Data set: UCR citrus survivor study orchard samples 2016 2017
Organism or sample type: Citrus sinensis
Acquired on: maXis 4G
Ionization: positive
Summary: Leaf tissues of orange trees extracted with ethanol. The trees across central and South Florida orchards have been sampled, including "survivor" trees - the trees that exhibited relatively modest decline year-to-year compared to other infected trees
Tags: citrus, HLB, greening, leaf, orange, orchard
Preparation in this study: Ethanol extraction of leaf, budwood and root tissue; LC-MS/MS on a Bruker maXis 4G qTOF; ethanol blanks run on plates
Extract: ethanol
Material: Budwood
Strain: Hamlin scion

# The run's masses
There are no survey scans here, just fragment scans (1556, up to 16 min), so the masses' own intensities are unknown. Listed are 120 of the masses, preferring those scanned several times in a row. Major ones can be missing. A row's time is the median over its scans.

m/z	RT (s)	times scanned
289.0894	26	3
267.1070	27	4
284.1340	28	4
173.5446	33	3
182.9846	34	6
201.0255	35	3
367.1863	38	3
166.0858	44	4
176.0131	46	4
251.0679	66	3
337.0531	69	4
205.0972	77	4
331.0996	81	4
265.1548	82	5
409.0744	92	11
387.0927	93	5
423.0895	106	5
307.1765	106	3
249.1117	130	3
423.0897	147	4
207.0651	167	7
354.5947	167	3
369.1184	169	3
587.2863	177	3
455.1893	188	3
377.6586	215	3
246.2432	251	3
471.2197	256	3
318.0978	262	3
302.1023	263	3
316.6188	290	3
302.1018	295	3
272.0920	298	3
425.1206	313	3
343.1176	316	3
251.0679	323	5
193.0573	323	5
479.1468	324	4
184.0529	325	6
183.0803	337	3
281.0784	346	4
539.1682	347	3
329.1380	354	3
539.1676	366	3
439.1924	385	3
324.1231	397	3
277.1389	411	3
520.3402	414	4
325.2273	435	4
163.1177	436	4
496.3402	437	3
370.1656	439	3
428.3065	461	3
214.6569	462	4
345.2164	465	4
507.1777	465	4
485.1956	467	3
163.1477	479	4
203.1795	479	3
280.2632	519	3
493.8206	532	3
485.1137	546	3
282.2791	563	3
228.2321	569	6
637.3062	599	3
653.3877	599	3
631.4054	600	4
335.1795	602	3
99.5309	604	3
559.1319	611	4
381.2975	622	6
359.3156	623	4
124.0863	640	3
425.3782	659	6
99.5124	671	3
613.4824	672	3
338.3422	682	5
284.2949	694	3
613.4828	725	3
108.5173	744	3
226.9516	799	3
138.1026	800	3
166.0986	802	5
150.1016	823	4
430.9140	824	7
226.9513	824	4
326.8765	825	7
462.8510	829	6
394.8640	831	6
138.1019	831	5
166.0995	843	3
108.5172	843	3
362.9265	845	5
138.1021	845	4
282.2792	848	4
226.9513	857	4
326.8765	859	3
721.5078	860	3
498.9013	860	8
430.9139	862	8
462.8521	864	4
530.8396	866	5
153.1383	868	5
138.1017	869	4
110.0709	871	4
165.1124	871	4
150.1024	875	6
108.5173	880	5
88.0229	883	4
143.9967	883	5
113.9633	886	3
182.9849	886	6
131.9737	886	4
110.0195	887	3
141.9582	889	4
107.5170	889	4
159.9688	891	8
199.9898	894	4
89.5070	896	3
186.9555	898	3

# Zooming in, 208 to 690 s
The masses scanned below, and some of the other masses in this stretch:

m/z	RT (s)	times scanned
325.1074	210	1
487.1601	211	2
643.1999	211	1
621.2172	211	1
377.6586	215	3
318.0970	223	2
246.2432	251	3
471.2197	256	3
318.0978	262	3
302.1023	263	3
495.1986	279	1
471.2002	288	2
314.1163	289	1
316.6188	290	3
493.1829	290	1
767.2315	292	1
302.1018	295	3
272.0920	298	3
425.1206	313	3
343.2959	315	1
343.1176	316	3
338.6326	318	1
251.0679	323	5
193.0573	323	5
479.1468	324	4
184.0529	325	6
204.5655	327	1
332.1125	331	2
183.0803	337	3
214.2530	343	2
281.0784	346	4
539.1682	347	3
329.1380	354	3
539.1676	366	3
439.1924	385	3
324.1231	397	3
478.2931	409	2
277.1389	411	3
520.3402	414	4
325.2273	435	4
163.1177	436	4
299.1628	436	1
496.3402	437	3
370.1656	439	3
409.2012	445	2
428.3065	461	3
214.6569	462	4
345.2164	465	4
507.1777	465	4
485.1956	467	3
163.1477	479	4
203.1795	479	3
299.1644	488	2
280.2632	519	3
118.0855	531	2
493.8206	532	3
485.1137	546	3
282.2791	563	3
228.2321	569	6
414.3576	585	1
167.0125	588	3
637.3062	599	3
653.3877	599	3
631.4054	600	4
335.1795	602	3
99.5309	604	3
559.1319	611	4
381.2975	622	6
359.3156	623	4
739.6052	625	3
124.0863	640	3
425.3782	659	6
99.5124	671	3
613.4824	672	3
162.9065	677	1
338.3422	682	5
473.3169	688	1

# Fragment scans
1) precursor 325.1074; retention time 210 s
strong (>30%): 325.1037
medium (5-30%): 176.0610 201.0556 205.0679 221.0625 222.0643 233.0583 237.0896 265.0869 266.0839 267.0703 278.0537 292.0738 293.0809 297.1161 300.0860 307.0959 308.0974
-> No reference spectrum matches. No confident formula. Precursor loses H2O to 307.0959, CH4O to 293.0809, C2H4O2 to 265.0869.

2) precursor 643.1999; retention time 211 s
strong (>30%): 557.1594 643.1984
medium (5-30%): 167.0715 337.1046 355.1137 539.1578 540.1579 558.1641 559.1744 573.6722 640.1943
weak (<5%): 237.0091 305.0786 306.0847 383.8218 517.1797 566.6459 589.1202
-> [M+Na]+ of C30H36O14; a weak lead is COc1cc(C2Oc3c(OC)cc(C=CC(=O)OCC4OC(OC(C)(C)C(=O)O)C(O)C(O)C4O)cc3C2CO)ccc1O or something close to it.

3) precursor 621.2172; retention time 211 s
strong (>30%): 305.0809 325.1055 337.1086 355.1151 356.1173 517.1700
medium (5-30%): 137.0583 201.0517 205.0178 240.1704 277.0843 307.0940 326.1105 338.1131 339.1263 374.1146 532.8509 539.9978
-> Appears at about the same time as scan 2, and together they fit one molecule, C30H36O14, as [M+Na]+ there and [M+H]+ here. So this ion is probably C30H37O14+.

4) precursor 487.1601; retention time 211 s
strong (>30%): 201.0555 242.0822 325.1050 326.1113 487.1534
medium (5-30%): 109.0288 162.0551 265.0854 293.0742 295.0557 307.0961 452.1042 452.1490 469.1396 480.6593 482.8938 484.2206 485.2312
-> Composition C25H27O10+; not identified further. A better scan would help confirm this.

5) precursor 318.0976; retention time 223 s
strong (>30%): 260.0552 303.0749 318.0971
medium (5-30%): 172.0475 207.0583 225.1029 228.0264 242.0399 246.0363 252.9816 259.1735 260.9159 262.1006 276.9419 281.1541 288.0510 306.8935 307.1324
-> Best ion formula, uncertain: C16H16NO6+.

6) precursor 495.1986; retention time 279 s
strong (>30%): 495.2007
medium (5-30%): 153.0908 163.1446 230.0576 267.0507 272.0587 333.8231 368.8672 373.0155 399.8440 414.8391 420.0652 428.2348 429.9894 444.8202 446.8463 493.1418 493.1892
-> Best ion formula, uncertain: C26H32NaO8+.

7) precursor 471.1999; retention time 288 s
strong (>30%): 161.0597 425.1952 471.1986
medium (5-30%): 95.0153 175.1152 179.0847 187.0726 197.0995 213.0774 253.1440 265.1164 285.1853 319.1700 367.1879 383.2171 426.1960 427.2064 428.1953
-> [M+H]+ of C26H30O8; best candidate, uncertain: Limonin, CC1(C)OC2CC(=O)OCC23C1CC(=O)C1(C)C3CCC2(C)C(c3ccoc3)OC(=O)C3OC321.

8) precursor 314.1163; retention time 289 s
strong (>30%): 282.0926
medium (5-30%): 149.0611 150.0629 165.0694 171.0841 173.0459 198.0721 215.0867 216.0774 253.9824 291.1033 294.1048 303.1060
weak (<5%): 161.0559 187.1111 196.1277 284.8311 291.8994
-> Best ion formula, uncertain: C15H21ClNO4+. A better scan would help confirm this. Much of the strong signal is not assigned to this ion.

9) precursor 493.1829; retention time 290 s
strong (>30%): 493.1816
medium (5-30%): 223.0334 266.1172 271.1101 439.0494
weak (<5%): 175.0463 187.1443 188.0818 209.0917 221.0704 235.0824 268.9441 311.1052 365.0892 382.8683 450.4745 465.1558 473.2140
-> Comes out with scan 7, and the two masses fit one molecule, C26H30O8, as [M+H]+ there and [M+Na]+ here. The ion is then C26H30NaO8+.

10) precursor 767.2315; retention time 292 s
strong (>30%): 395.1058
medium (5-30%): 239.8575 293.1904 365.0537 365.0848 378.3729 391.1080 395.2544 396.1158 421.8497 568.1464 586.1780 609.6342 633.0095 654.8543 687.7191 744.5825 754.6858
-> Best ion formula, uncertain: C40H40NaO14+.
Peaks:
- 395.1058 C29H15O2+
- 293.1904 C21H25O+

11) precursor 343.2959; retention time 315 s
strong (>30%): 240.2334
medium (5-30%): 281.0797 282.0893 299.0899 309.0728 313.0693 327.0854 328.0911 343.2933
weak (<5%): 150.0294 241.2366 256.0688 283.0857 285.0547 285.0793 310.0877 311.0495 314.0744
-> Best ion formula, uncertain: C19H39N2O3+.

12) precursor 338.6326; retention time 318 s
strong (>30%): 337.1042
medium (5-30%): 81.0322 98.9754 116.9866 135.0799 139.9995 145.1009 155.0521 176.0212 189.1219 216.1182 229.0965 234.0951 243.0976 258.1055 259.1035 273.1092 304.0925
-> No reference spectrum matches. No confident formula. By mass alone: 135.0799 C9H11O+.

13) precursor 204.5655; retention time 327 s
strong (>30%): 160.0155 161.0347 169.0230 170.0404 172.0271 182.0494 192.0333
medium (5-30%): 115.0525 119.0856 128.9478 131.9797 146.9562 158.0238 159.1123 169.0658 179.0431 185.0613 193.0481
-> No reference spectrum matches. No confident formula.

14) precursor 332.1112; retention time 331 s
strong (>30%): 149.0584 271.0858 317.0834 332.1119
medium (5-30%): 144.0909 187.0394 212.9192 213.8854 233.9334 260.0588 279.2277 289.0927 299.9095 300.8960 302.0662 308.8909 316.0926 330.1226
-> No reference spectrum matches. No confident formula.

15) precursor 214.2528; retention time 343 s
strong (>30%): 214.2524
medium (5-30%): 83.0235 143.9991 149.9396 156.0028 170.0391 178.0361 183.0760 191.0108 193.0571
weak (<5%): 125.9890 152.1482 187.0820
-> Best ion formula, uncertain: C14H32N+.

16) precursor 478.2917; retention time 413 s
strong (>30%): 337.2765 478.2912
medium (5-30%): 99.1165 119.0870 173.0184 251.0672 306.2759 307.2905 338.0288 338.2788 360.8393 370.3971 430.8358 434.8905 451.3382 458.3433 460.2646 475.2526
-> Composition C23H45NO7P+; not identified further. A better scan would help confirm this.

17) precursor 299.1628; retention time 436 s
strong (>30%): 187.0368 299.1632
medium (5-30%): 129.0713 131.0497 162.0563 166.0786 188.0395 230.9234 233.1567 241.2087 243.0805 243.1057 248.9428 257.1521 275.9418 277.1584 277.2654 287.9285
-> Best ion formula, uncertain: C19H23O3+. A better scan would help confirm this. Much of the strong signal is not assigned to this ion.

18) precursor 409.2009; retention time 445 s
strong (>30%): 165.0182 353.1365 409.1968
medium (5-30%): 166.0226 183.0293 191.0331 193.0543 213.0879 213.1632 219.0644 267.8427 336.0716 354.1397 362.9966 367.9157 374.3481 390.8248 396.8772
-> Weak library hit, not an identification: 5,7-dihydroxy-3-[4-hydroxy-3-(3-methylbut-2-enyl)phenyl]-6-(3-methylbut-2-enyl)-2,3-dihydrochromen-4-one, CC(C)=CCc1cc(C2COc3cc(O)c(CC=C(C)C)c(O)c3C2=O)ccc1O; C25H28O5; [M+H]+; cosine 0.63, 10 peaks. No confident formula. Precursor loses C4H8 to 353.1365.

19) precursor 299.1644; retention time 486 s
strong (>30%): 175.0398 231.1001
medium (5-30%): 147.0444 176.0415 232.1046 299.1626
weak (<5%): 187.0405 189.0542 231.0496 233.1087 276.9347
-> Composition C19H23O3+; not identified further. A better scan would help confirm this.

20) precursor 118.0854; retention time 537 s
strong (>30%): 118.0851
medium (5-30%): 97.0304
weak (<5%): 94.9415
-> Reads as inorganic or metal-containing ion. A better scan would help confirm this.

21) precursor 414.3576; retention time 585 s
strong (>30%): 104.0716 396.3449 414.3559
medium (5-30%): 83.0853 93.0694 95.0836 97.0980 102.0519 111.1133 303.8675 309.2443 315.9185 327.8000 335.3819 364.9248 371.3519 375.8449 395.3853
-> Composition C24H48NO4+; not identified further.

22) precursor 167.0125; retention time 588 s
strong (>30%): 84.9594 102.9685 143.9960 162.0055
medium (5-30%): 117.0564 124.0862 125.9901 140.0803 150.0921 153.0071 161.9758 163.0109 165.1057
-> Probably not a sample metabolite as such: calcium adduct ion, CaC5H7N2O2+.

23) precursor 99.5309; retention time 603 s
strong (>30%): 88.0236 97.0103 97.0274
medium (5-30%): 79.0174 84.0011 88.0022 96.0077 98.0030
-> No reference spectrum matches. No confident formula.

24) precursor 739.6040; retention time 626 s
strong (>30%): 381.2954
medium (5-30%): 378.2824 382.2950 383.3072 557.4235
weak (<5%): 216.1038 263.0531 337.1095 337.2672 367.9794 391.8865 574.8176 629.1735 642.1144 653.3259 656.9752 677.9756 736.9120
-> Composition C42H84NaO8+; not identified further. A better scan would help confirm this.

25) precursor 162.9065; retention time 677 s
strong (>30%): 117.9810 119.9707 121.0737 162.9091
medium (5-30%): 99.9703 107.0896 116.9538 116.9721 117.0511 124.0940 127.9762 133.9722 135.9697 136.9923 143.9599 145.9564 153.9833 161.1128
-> Reads as inorganic or metal-containing ion.

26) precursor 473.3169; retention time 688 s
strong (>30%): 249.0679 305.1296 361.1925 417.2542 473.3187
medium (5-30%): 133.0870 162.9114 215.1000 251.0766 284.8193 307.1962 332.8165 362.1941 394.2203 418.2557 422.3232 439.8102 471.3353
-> Ion C29H46O3P+, likely [M+H]+ of C29H45O3P; structure open. Likely class: Benzene and substituted derivatives. A better scan would help confirm this.
Peaks:
- 473.3187 C29H46O3P+ (precursor)
- 417.2542 C25H38O3P+ loss of C4H8
- 361.1925 C21H30O3P+ loss of C8H16
- 305.1296 C17H22O3P+ loss of C12H24
- 249.0679 C13H14O3P+
Structure candidates for C29H45O3P [M+H]+, most likely first:
- CC(C)(C)c1ccc(OP(C)(=O)Oc2ccc(C(C)(C)C)cc2C(C)(C)C)c(C(C)(C)C)c1, p=0.20
- bis(2,4-ditert-butylphenyl) methyl phosphite, COP(Oc1ccc(C(C)(C)C)cc1C(C)(C)C)Oc1ccc(C(C)(C)C)cc1C(C)(C)C, p=0.11
- Cc1cc(C(C)(C)C)c(OP(O)Oc2ccc(C(C)(C)C)cc2C(C)(C)C)c(C(C)(C)C)c1, p=0.09
- other, p=0.60

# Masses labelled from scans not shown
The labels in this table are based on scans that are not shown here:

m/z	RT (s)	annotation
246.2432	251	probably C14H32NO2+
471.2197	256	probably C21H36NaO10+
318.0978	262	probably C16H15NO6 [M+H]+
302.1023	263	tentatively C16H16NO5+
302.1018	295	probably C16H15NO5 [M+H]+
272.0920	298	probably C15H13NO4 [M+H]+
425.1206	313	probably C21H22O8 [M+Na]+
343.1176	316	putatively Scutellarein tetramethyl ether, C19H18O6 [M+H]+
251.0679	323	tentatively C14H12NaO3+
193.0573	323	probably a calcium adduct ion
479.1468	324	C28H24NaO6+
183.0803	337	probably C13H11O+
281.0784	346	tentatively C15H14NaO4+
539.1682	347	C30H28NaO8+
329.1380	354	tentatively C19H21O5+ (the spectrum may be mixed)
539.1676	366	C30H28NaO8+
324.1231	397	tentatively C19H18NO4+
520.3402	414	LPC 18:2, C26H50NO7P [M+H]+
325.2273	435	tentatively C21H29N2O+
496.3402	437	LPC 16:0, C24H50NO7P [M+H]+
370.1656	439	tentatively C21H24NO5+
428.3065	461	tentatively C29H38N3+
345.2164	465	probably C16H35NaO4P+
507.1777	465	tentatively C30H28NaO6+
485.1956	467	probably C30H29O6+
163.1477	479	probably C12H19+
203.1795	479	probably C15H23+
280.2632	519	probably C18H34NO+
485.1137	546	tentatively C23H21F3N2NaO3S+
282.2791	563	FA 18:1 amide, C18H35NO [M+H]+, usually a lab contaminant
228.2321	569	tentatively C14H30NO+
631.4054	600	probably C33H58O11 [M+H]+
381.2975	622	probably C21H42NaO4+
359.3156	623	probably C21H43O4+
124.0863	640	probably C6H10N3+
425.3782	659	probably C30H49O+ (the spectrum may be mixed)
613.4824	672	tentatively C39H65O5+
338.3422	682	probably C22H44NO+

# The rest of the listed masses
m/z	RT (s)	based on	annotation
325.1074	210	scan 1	unassigned
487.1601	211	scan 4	probably C25H27O10+
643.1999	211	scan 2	tentatively COc1cc(C2Oc3c(OC)cc(C=CC(=O)OCC4OC(OC(C)(C)C(=O)O)C(O)C(O)C4O)cc3C2CO)ccc1O or an isomer, C30H36O14 [M+Na]+
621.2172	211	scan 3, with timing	probably [M+H]+ of the molecule that gives 643.1999 (C30H36O14)
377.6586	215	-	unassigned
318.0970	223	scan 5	tentatively C16H16NO6+
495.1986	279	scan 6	tentatively C26H32NaO8+
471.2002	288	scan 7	tentatively Limonin, C26H30O8 [M+H]+
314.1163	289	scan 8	tentatively C15H21ClNO4+ (the spectrum may be mixed)
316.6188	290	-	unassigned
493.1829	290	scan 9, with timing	probably [M+Na]+ of the molecule that gives 471.2002 (tentatively Limonin)
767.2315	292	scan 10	tentatively C40H40NaO14+
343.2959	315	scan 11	tentatively C19H39N2O3+
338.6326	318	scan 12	unassigned
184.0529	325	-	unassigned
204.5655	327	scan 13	unassigned
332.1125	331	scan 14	unassigned
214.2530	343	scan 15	tentatively C14H32N+
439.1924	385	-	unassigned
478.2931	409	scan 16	probably C23H45NO7P+
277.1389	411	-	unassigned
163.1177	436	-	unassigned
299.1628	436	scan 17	tentatively C19H23O3+ (the spectrum may be mixed)
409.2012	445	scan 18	unassigned
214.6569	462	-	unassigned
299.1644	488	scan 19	probably C19H23O3+
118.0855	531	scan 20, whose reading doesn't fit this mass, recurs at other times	unassigned (perhaps background, or a peak's tail)
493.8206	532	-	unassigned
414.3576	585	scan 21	probably C24H48NO4+
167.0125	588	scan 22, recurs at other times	probably a calcium adduct ion (perhaps background, or a peak's tail)
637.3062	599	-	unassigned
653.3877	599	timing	probably [M+Na]+ of the molecule that gives 631.4054 (C33H58O11)
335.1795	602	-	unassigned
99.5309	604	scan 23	unassigned
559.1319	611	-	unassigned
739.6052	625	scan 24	probably C42H84NaO8+
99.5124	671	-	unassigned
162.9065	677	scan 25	probably an inorganic or metal-containing ion
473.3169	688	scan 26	probably C29H45O3P [M+H]+

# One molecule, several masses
- At 211 s, 2 masses probably come from one molecule, tentatively COc1cc(C2Oc3c(OC)cc(C=CC(=O)OCC4OC(OC(C)(C)C(=O)O)C(O)C(O)C4O)cc3C2CO)ccc1O or an isomer (C30H36O14): 643.1999 [M+Na]+ and 621.2172 [M+H]+.
- At 288 s, 2 masses probably come from one molecule, tentatively Limonin (C26H30O8): 471.2002 [M+H]+ and 493.1829 [M+Na]+.
- At 600 s, 2 masses probably come from one molecule, C33H58O11: 631.4054 [M+H]+ and 653.3877 [M+Na]+.